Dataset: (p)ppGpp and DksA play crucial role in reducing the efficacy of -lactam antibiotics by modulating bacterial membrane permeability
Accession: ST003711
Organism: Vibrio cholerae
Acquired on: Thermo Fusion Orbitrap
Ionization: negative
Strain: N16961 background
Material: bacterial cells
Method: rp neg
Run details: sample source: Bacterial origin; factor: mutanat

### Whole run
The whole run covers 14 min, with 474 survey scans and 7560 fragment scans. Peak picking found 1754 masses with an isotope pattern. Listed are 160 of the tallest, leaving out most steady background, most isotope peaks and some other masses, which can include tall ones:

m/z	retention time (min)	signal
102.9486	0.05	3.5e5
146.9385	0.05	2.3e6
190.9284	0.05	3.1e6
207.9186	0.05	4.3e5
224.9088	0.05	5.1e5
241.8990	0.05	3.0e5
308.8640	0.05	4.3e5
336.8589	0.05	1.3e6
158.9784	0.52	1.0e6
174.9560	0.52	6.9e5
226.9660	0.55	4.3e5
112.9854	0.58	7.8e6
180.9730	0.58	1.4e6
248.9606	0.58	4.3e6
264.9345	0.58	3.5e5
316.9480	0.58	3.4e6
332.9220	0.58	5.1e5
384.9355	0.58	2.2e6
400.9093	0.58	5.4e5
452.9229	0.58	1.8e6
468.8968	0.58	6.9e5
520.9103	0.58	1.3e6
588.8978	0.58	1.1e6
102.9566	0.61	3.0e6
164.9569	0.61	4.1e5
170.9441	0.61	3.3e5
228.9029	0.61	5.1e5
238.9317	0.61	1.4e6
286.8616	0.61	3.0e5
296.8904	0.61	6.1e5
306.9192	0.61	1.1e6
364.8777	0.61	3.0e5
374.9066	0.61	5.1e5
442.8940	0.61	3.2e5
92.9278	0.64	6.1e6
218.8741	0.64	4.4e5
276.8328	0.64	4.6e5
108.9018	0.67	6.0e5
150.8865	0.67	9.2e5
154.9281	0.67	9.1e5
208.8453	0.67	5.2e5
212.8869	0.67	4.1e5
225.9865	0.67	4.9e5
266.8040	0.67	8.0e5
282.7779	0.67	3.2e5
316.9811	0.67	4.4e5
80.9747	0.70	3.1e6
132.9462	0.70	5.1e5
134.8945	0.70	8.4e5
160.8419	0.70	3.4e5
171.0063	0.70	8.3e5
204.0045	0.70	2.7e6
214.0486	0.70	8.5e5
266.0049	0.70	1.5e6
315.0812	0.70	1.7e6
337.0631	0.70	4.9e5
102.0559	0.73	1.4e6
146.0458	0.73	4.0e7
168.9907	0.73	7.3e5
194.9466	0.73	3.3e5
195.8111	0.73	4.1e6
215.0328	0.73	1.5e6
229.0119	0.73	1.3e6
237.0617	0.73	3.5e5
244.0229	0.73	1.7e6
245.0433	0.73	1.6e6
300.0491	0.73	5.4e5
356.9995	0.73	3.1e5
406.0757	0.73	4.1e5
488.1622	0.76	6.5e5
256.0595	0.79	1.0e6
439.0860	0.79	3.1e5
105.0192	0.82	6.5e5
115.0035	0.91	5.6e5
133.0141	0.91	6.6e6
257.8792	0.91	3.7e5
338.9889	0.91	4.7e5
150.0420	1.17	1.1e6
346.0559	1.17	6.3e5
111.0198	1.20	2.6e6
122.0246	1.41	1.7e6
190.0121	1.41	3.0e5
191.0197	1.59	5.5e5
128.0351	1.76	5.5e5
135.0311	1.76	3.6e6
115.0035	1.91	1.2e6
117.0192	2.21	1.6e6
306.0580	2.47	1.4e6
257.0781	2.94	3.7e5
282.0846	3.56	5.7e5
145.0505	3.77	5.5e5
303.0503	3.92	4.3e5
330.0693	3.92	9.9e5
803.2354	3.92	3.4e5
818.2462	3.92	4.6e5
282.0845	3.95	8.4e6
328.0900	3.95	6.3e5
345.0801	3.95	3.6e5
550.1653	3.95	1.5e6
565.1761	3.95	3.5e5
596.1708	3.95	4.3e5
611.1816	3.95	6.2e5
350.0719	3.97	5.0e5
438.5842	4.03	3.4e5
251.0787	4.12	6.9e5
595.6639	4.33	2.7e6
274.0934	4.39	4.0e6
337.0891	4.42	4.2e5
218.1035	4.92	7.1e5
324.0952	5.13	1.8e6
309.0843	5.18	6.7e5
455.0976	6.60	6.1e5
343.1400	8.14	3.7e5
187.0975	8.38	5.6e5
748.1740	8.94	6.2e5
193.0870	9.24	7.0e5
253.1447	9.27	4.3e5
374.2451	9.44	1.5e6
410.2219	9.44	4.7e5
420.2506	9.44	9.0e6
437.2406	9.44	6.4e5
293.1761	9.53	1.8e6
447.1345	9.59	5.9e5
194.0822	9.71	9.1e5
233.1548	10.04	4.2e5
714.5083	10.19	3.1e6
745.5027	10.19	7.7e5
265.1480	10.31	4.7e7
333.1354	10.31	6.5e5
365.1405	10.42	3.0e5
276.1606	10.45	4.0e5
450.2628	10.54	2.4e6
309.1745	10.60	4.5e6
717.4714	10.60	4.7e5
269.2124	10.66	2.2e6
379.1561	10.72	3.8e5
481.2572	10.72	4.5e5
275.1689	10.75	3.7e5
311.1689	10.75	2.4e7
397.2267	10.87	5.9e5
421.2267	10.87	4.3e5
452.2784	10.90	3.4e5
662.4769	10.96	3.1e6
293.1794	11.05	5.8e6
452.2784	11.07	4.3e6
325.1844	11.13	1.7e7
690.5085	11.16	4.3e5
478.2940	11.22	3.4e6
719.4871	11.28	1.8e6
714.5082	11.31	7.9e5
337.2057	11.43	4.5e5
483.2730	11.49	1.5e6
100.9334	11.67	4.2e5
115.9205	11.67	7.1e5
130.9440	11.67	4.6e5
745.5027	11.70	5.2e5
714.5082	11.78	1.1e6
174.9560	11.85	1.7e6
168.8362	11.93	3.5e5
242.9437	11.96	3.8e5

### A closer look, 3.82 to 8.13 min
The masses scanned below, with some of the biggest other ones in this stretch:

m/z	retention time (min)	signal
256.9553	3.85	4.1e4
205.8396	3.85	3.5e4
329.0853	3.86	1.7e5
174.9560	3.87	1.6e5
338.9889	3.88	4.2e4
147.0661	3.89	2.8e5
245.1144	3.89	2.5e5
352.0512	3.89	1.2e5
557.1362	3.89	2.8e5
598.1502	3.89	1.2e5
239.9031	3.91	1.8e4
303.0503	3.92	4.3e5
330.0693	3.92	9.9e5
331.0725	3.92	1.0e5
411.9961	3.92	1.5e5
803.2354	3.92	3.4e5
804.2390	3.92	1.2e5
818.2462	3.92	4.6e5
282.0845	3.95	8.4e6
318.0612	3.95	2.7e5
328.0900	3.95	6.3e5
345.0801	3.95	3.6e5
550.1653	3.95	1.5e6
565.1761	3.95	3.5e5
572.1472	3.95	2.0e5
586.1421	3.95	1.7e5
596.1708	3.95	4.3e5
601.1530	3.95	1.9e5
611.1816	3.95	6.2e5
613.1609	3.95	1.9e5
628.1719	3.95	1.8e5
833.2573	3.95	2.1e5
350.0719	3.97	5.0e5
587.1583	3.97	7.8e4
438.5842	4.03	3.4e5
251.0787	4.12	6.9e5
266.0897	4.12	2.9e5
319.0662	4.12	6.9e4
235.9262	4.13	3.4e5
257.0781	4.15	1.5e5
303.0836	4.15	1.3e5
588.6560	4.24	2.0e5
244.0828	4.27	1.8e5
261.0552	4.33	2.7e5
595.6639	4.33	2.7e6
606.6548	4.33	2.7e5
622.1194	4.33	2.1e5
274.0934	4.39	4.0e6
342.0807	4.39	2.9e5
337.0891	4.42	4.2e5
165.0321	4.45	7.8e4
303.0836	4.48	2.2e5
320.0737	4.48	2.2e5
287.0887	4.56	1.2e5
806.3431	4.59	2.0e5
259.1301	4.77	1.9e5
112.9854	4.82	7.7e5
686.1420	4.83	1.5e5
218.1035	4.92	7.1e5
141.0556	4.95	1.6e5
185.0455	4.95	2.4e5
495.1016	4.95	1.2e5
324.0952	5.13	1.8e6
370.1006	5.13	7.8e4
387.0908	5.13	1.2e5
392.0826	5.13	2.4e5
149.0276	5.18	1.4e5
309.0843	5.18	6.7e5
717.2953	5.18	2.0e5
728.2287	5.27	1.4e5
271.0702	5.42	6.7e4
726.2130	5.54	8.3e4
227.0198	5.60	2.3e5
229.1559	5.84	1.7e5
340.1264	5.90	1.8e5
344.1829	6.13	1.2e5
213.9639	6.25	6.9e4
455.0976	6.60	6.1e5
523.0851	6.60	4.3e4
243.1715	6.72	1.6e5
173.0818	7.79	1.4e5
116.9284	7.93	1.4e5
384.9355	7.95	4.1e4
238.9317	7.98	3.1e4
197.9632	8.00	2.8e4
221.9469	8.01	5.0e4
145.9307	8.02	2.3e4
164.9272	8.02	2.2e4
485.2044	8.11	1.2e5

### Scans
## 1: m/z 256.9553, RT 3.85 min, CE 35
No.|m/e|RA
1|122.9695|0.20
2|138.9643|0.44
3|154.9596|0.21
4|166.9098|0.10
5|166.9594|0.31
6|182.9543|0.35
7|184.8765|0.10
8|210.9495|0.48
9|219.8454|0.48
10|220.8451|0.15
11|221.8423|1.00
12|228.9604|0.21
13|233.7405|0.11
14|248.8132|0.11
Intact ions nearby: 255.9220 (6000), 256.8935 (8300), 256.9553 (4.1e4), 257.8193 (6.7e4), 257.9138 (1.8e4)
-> Likely inorganic or metal-containing ion.

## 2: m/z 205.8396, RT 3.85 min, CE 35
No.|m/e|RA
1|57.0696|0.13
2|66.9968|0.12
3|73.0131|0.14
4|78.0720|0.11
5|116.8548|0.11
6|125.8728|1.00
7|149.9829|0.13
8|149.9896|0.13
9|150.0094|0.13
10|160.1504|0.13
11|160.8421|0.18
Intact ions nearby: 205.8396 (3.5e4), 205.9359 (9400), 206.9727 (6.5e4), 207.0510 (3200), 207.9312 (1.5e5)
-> Likely inorganic or metal-containing ion.

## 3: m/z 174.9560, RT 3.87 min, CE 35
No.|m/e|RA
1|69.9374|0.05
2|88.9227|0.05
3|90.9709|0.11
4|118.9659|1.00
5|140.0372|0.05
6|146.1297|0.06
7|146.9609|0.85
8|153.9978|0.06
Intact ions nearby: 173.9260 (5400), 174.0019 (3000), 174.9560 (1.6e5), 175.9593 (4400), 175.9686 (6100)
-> Likely calcium adduct ion: CaC3H3O6-.

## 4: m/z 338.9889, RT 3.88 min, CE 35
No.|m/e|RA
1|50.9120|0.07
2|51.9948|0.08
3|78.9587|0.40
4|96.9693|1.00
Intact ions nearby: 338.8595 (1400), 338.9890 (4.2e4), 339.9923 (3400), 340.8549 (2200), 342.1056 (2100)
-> Tentatively Fosfructose, O=P(O)(O)OCC1OC(O)(COP(=O)(O)O)C(O)C1O or a related isomer (C6H14O12P2, [M-H]-).
Peaks:
- 96.9693: H2O4P-
- 78.9587: O3P-

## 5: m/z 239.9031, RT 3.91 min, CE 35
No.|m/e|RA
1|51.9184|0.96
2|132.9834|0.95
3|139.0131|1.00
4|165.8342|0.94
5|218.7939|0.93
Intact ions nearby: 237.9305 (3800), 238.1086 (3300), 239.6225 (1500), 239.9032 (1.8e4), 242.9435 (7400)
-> Likely inorganic or metal-containing ion.

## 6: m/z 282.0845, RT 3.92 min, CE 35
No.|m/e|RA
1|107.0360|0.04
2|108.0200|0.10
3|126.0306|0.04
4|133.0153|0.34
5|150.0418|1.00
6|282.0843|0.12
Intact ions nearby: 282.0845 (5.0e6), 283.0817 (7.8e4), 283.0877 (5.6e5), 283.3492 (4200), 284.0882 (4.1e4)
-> C10H13N5O5, seen as [M-H]-. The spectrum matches Guanosine, Nc1nc(=O)c2ncn(C3OC(CO)C(O)C3O)c2[nH]1 (MSI level 2). A positional isomer or stereoisomer could give the same spectrum.
Peaks:
- 282.0843: precursor
- 150.0418: C5H4N5O- (piece *n1cnc2c(=O)nc(N)[nH]c21)
- 126.0306: C4H4N3O2- (C6H8N2O3 lost)
- 108.0200: C4H2N3O- (C6H10N2O4 lost)
- 107.0360: C4H3N4- (C6H9NO5 lost)

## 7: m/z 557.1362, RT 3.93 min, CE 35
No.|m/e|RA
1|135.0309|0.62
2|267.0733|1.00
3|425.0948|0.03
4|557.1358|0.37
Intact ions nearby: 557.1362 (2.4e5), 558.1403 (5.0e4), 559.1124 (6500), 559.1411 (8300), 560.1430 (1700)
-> The ion is C20H22N8NaO10-. Another ion of the same compound would help confirm this.
Peaks:
- 557.1358: precursor
- 267.0733: C10H11N4O5-
- 135.0309: C5H3N4O-

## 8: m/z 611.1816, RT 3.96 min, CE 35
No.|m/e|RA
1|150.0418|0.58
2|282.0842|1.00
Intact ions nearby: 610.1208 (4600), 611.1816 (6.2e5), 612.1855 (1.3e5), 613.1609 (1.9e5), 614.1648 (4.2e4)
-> The ion is C21H27N10O12-. Another ion of the same compound would help confirm this.
Peaks:
- 282.0842: C10H12N5O5-
- 150.0418: C5H4N5O-

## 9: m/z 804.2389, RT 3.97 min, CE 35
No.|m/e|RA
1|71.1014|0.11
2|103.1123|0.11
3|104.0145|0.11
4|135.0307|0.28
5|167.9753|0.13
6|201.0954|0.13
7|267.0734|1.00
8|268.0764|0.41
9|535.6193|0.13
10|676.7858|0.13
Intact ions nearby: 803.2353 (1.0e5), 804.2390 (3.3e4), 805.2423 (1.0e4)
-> No confident match or formula.

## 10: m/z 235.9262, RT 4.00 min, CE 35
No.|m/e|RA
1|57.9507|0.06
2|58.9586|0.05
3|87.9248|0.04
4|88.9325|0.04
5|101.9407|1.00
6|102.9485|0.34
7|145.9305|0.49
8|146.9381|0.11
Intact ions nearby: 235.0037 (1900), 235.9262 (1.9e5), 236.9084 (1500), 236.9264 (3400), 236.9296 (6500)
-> Likely inorganic or metal-containing ion.

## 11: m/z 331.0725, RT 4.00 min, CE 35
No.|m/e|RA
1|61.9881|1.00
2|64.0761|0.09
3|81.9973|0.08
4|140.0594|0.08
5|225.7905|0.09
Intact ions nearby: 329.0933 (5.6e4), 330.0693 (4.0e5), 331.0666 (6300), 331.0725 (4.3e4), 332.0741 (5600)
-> Tentative formulas, best first: C19H11N2O4-, score 0.17.

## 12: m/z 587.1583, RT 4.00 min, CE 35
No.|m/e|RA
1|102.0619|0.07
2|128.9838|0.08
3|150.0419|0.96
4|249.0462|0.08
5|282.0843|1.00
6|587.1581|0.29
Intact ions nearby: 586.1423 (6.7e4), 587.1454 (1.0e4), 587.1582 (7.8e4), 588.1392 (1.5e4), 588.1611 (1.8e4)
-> Appears at about the same time as scan 6, and the two masses fit one molecule, C10H13N5O5, as [M-H]- there and [2M+Na-2H]- here. That would make the ion C20H24N10NaO10-.
Peaks:
- 587.1581: precursor
- 150.0419: C5H4N5O-

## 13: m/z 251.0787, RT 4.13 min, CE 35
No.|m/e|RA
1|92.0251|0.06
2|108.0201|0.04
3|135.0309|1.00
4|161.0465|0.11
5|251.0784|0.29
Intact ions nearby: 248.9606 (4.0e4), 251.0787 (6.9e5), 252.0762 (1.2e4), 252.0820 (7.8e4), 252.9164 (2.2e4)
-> Level 2: Deoxyinosine | C10H12N4O4 | [M-H]- | O=c1[nH]cnc2c1ncn2C1CC(O)C(CO)O1 Stereochemistry is not determined.
Peaks:
- 251.0784: precursor
- 161.0465: C7H5N4O- (C3H6O3 lost)
- 135.0309: C5H3N4O- (piece *n1cnc2c(=O)[nH]cnc21)
- 108.0201: C4H2N3O- (C6H9NO3 lost)
- 92.0251: C4H2N3- (C6H9NO4 lost)

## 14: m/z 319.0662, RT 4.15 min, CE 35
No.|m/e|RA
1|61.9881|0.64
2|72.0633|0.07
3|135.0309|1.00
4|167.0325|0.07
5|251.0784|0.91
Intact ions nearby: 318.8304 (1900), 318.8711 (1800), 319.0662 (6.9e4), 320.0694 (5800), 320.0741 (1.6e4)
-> Comes out with scan 13, and the two masses fit one molecule, C10H12N4O4, as [M-H]- there and [M-H+HCOONa]- here. The ion is then C11H12N4NaO6-.
Peaks:
- 251.0784: C10H11N4O4- (CHNaO2 lost)
- 167.0325: C6H8NaO4- (C5H4N4O2 lost)
- 135.0309: C5H3N4O- (C6H9NaO5 lost)

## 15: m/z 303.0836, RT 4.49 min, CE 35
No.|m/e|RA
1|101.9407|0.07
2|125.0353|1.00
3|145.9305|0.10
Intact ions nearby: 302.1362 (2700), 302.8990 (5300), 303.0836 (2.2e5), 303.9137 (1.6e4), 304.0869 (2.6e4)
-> The ion is C11H15N2O8-.
Peaks:
- 125.0353: C5H5N2O2- (C6H10O6 lost)

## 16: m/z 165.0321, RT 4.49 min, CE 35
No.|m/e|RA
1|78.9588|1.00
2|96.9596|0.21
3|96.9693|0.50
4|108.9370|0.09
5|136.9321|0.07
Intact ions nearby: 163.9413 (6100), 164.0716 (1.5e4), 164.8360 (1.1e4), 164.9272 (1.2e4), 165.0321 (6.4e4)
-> C5H10O4P-; most likely C5H11O4P as [M-H]-. No structure assigned. Class: Organic phosphoric acids and derivatives.
Structure candidates for C5H11O4P [M-H]-, most likely first:
- dimethylallyl phosphate, CC(C)=CCOP(=O)(O)O, p=0.13
- not listed, p=0.87
Peaks:
- 96.9693: H2O4P- (C5H8 lost)
- 78.9588: O3P- (C5H10O lost)

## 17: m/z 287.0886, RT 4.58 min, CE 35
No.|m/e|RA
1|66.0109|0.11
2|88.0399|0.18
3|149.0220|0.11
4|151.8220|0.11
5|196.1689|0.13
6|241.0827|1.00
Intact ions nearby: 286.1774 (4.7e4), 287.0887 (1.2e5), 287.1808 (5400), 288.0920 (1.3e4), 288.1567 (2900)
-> The ion is C11H15N2O7-.
Peaks:
- 241.0827: C10H13N2O5- (CH2O2 lost)
- 88.0399: C3H6NO2- (C8H9NO5 lost)
- 66.0109: C4H2O-•

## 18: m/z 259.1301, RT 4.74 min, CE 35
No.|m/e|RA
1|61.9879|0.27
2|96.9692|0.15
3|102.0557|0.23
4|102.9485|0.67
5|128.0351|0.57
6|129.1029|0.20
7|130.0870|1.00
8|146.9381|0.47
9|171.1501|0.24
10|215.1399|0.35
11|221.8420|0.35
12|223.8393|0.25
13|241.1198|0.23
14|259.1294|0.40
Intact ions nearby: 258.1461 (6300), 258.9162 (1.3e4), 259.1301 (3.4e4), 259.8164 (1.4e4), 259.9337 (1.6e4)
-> The ion is C11H19N2O5-.
Peaks:
- 259.1294: precursor
- 241.1198: C11H17N2O4- (H2O lost)
- 215.1399: C10H19N2O3- (CO2 lost)
- 171.1501: C9H19N2O- (C2O4 lost)
- 130.0870: C6H12NO2- (C5H7NO3 lost)
- 129.1029: C6H13N2O- (C5H6O4 lost)
- 128.0351: C5H6NO3- (C6H13NO2 lost)
- 102.0557: C4H8NO2- (C7H11NO3 lost)

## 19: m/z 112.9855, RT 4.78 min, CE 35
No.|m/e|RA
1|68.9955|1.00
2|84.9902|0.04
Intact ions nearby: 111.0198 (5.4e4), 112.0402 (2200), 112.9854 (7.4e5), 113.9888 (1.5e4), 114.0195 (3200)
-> C2F3O2-; most likely C2HF3O2 as [M-H]-. No structure assigned.
Structure candidates for C2HF3O2 [M-H]-, most likely first:
- Trifluoroacetic acid, O=C(O)C(F)(F)F, p=0.56
- not listed, p=0.44
Peaks:
- 68.9955: CF3- (CO2 lost)

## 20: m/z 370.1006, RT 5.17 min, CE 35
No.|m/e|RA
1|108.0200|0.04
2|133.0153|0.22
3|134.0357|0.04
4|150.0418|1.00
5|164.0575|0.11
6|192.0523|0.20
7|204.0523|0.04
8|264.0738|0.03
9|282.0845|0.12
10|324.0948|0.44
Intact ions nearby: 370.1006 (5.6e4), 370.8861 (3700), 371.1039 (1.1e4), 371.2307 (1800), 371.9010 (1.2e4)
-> Level 3: related to the [M+HCOO]- ion of 2'-Deoxyguanosine, N=c1nc(O)c2ncn(C3CC(O)C(CO)O3)c2[nH]1, with +C2H2O2 (+58.0055 Da). Formula C12H15N5O6, [M+HCOO]-. The link is tentative.
Peaks:
- 324.0948: C12H14N5O6- (CH2O2 lost)
- 150.0418: C5H4N5O-
- 108.0200: C4H2N3O-

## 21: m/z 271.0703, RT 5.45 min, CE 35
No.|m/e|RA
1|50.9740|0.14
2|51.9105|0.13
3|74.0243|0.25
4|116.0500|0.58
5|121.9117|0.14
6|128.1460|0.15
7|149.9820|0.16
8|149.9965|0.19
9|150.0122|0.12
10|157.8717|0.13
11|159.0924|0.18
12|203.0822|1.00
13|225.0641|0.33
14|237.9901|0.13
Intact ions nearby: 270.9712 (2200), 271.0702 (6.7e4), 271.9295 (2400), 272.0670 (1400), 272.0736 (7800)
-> The ion is C12H12N2NaO4-. Another ion of the same compound would help confirm this.
Peaks:
- 225.0641: C11H10N2NaO2- (CH2O2 lost)
- 203.0822: C11H11N2O2- (CHNaO2 lost)
- 159.0924: C10H11N2- (C2HNaO4 lost)
- 116.0500: C8H6N- (C4H6NNaO4 lost)
- 74.0243: C2H4NO2- (C10H8NNaO2 lost)

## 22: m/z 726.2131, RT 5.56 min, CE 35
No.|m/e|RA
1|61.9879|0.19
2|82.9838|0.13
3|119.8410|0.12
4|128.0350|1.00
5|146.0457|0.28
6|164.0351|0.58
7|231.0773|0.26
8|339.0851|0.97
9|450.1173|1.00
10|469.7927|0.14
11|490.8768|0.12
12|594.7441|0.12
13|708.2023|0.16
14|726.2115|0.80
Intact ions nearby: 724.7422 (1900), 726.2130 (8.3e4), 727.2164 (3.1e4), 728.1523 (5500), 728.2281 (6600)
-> The ion is C30H32N9O13-. Class: Carboxylic acids and derivatives.
Peaks:
- 726.2115: precursor
- 708.2023: C30H30N9O12- (H2O lost)
- 231.0773: C12H11N2O3-
- 164.0351: C8H6NO3-
- 146.0457: C5H8NO4-
- 128.0350: C5H6NO3-

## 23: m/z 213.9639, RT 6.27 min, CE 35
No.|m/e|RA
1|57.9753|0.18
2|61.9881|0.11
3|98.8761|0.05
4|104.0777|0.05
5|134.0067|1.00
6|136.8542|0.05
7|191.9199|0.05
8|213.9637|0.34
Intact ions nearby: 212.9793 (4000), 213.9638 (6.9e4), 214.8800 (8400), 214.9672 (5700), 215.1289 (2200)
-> The ion is C7H4NO3S2-.
Peaks:
- 213.9637: precursor
- 134.0067: C7H4NS- (SO3 lost)
- 57.9753: CNS- (C6H4O3S lost)

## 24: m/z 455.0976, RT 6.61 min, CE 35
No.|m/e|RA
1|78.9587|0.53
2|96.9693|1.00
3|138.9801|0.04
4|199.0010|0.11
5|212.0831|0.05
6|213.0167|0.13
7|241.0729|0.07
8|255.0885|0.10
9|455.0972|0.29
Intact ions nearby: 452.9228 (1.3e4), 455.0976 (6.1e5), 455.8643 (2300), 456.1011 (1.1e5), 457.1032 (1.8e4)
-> flavin mononucleotide, C17H21N4O9P, [M-H]-, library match (level 2). SMILES Cc1cc2nc3c(O)nc(=O)nc-3n(CC(O)C(O)C(O)COP(=O)(O)O)c2cc1C Stereochemistry is not determined.
Peaks:
- 455.0972: precursor
- 255.0885: C13H11N4O2- (piece *Cn1c2nc(=O)nc(O)c-2nc2cc(C)c(C)cc21)
- 241.0729: C12H9N4O2- (piece *n1c2nc(=O)nc(O)c-2nc2cc(C)c(C)cc21)
- 213.0167: C5H10O7P- (piece *CC(O)C(O)C(O)COP(=O)(O)O)
- 212.0831: C12H10N3O-
- 199.0010: C4H8O7P- (piece *C(O)C(O)C(O)COP(=O)(O)O)
- 138.9801: C2H4O5P-
- 96.9693: H2O4P- dihydrogen phosphate
- 78.9587: O3P- metaphosphate

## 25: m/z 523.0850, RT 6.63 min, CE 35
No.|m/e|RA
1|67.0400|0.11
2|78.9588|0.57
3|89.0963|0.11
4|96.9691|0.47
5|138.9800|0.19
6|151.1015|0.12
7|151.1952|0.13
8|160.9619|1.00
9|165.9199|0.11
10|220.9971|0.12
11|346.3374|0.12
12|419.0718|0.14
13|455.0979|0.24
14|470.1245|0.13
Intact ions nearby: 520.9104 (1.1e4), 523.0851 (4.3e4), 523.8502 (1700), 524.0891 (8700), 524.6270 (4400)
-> Comes out with scan 24, and the two masses fit one molecule, C17H21N4O9P, as [M-H]- there and [M-H+HCOONa]- here. So this ion is probably C18H21N4NaO11P-.
Peaks:
- 455.0979: C17H20N4O9P- (CHNaO2 lost)
- 160.9619: C2H3NaO5P-
- 138.9800: C2H4O5P-
- 96.9691: H2O4P-
- 89.0963: C5H13O-
- 78.9588: O3P-

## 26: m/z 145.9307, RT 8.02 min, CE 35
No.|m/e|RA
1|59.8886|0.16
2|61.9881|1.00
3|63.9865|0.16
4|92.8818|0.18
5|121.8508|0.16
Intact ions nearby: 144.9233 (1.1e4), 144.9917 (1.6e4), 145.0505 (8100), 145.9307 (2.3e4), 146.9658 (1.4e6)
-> Likely inorganic or metal-containing ion.

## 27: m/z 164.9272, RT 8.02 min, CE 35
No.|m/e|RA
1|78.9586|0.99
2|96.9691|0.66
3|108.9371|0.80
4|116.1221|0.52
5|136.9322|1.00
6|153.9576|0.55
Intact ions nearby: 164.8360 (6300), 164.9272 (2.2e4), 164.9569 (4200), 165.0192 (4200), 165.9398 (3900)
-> Likely inorganic or metal-containing ion.

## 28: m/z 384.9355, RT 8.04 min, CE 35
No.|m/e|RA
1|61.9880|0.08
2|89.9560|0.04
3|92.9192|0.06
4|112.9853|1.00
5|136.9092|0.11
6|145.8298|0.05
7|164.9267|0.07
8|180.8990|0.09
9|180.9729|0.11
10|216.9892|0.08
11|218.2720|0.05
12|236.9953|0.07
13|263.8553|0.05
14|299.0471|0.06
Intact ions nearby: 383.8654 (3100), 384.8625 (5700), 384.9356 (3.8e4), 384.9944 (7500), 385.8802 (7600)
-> Likely salt cluster ion: C6O6F9Na2-.

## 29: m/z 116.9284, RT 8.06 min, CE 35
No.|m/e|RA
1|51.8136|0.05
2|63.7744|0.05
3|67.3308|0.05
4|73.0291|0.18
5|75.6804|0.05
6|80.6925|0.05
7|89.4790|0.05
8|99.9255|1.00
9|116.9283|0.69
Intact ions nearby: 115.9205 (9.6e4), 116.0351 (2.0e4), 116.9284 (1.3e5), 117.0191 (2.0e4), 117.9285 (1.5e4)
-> Likely inorganic or metal-containing ion. This scan alone may not settle the call.

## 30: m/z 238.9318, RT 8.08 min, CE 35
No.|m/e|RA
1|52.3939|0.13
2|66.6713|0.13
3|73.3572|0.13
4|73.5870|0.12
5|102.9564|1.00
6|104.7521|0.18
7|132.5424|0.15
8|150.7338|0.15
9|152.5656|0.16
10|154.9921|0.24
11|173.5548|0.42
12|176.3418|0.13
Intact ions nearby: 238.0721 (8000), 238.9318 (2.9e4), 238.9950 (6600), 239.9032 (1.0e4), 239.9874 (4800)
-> Likely salt cluster ion: C3H3O6ClNa3-. This scan alone may not settle the call.

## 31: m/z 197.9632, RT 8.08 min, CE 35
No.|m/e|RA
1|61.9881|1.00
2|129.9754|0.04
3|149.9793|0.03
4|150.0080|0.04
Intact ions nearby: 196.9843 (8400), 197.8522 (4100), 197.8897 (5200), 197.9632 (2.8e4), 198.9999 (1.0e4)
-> Tentative formulas, best first: C3H5NO5PS-, score 0.39.

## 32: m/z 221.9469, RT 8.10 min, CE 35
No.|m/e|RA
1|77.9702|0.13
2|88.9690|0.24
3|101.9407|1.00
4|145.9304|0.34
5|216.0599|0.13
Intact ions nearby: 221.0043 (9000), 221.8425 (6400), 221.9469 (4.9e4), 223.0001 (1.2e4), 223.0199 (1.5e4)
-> Likely inorganic or metal-containing ion.

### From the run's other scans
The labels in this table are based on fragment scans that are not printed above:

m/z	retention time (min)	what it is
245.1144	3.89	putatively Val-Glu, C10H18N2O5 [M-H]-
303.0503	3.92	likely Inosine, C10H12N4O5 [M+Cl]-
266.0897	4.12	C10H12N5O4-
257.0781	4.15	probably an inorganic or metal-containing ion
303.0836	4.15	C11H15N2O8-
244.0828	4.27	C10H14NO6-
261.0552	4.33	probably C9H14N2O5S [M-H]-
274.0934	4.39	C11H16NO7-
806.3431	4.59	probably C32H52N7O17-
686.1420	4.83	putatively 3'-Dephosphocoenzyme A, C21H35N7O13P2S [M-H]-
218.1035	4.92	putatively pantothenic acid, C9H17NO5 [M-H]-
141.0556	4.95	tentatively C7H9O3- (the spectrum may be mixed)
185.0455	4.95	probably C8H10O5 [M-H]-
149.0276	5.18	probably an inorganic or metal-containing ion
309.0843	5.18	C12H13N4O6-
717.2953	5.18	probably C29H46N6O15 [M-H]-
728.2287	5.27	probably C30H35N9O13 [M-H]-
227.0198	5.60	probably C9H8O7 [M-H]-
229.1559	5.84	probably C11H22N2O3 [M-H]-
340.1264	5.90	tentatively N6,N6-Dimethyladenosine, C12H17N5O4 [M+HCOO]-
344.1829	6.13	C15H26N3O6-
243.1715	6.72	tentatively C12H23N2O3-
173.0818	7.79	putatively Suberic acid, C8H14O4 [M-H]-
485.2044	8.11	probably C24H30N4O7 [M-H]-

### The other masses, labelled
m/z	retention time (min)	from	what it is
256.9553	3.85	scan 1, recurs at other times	probably an inorganic or metal-containing ion (perhaps background, or a peak's tail)
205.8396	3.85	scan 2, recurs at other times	probably an inorganic or metal-containing ion (perhaps background, or a peak's tail)
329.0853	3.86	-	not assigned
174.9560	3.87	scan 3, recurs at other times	probably a calcium adduct ion (perhaps background, or a peak's tail)
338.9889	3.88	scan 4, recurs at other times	tentatively Fosfructose or an isomer, C6H14O12P2 [M-H]- (perhaps background, or a peak's tail)
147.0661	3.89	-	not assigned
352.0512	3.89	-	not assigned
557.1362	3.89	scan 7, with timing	probably [2M+Na-2H]- of the molecule that gives 303.0503 (likely Inosine)
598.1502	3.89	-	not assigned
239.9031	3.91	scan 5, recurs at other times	probably an inorganic or metal-containing ion (perhaps background, or a peak's tail)
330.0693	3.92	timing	probably [M+NO3]- of the molecule that gives 303.0503 (likely Inosine)
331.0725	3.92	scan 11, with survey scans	probably an isotope peak of 330.0693
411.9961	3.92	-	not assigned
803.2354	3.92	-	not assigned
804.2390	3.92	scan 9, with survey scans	probably an isotope peak of 803.2354
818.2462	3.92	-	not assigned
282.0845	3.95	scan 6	putatively Guanosine, C10H13N5O5 [M-H]-
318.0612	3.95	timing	probably [M+Cl]- of the molecule that gives 282.0845 (putatively Guanosine)
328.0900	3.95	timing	probably [M+HCOO]- of the molecule that gives 282.0845 (putatively Guanosine)
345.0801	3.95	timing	probably [M+NO3]- of the molecule that gives 282.0845 (putatively Guanosine)
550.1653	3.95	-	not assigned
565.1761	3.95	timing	probably [2M-H]- of the molecule that gives 282.0845 (putatively Guanosine)
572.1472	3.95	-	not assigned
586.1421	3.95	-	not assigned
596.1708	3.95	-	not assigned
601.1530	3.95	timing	probably [M+Cl]- of the molecule that gives 611.1816 (C20H26N10O10)
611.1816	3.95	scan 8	probably C21H27N10O12-, which with 601.1530 and 628.1719 fits [M+HCOO]- of C20H26N10O10
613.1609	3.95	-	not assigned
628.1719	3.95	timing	probably [M+NO3]- of the molecule that gives 611.1816 (C20H26N10O10)
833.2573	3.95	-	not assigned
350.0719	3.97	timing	probably [M-H+HCOONa]- of the molecule that gives 282.0845 (putatively Guanosine)
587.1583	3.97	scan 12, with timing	probably [2M+Na-2H]- of the molecule that gives 282.0845 (putatively Guanosine)
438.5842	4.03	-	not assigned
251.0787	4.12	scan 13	putatively Deoxyinosine, C10H12N4O4 [M-H]-
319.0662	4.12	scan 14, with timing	probably [M-H+HCOONa]- of the molecule that gives 251.0787 (putatively Deoxyinosine)
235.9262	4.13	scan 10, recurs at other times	probably an inorganic or metal-containing ion (perhaps background, or a peak's tail)
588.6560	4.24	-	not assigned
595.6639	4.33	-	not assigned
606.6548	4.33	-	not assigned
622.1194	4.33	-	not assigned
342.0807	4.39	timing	probably [M-H+HCOONa]- of the molecule that gives 274.0934 (C11H17NO7)
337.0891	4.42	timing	probably [M+NO3]- of the molecule that gives 274.0934 (C11H17NO7)
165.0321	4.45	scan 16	probably C5H11O4P [M-H]-
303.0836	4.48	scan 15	C11H15N2O8-
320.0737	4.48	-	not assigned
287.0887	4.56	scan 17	C11H15N2O7-
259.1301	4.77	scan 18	C11H19N2O5-
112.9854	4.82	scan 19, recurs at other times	probably C2HF3O2 [M-H]- (perhaps background, or a peak's tail)
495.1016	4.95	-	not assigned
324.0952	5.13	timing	probably [M-H]- of the molecule that gives 370.1006 (C12H15N5O6)
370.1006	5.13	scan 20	probably C12H15N5O6 [M+HCOO]-
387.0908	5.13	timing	probably [M+NO3]- of the molecule that gives 370.1006 (C12H15N5O6)
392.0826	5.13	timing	probably [M-H+HCOONa]- of the molecule that gives 370.1006 (C12H15N5O6)
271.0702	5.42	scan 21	probably C12H12N2NaO4-
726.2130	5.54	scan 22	C30H32N9O13-
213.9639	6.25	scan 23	C7H4NO3S2-
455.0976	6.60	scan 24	putatively flavin mononucleotide, C17H21N4O9P [M-H]-
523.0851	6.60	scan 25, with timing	probably [M-H+HCOONa]- of the molecule that gives 455.0976 (putatively flavin mononucleotide)
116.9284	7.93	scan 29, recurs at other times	probably an inorganic or metal-containing ion (perhaps background, or a peak's tail)
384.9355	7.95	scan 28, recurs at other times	probably a salt cluster ion (perhaps background, or a peak's tail)
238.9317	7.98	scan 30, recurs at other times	probably a salt cluster ion (perhaps background, or a peak's tail)
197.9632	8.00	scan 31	not assigned
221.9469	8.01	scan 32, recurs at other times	probably an inorganic or metal-containing ion (perhaps background, or a peak's tail)
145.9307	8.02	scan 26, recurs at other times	probably an inorganic or metal-containing ion (perhaps background, or a peak's tail)
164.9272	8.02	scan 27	probably an inorganic or metal-containing ion

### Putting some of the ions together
- At 3.92 min, 3 masses probably come from one molecule, likely Inosine (C10H12N4O5): 303.0503 [M+Cl]-, 330.0693 [M+NO3]- and 557.1362 [2M+Na-2H]-.
- At 3.95 min, 7 masses probably come from one molecule, putatively Guanosine (C10H13N5O5): 282.0845 [M-H]-, 328.0900 [M+HCOO]-, 318.0612 [M+Cl]-, 345.0801 [M+NO3]-, 350.0719 [M-H+HCOONa]-, 565.1761 [2M-H]- and 587.1583 [2M+Na-2H]-.
- At 3.95 min, 3 masses probably come from one molecule, C20H26N10O10: 611.1816 [M+HCOO]-, 601.1530 [M+Cl]- and 628.1719 [M+NO3]-.
- At 4.12 min, 2 masses probably come from one molecule, putatively Deoxyinosine (C10H12N4O4): 251.0787 [M-H]- and 319.0662 [M-H+HCOONa]-.
- At 4.39 min, 3 masses probably come from one molecule, C11H17NO7: 274.0934 [M-H]-, 337.0891 [M+NO3]- and 342.0807 [M-H+HCOONa]-.
- At 5.13 min, 4 masses probably come from one molecule, C12H15N5O6: 370.1006 [M+HCOO]-, 324.0952 [M-H]-, 387.0908 [M+NO3]- and 392.0826 [M-H+HCOONa]-.
- At 6.60 min, 2 masses probably come from one molecule, putatively flavin mononucleotide (C17H21N4O9P): 455.0976 [M-H]- and 523.0851 [M-H+HCOONa]-.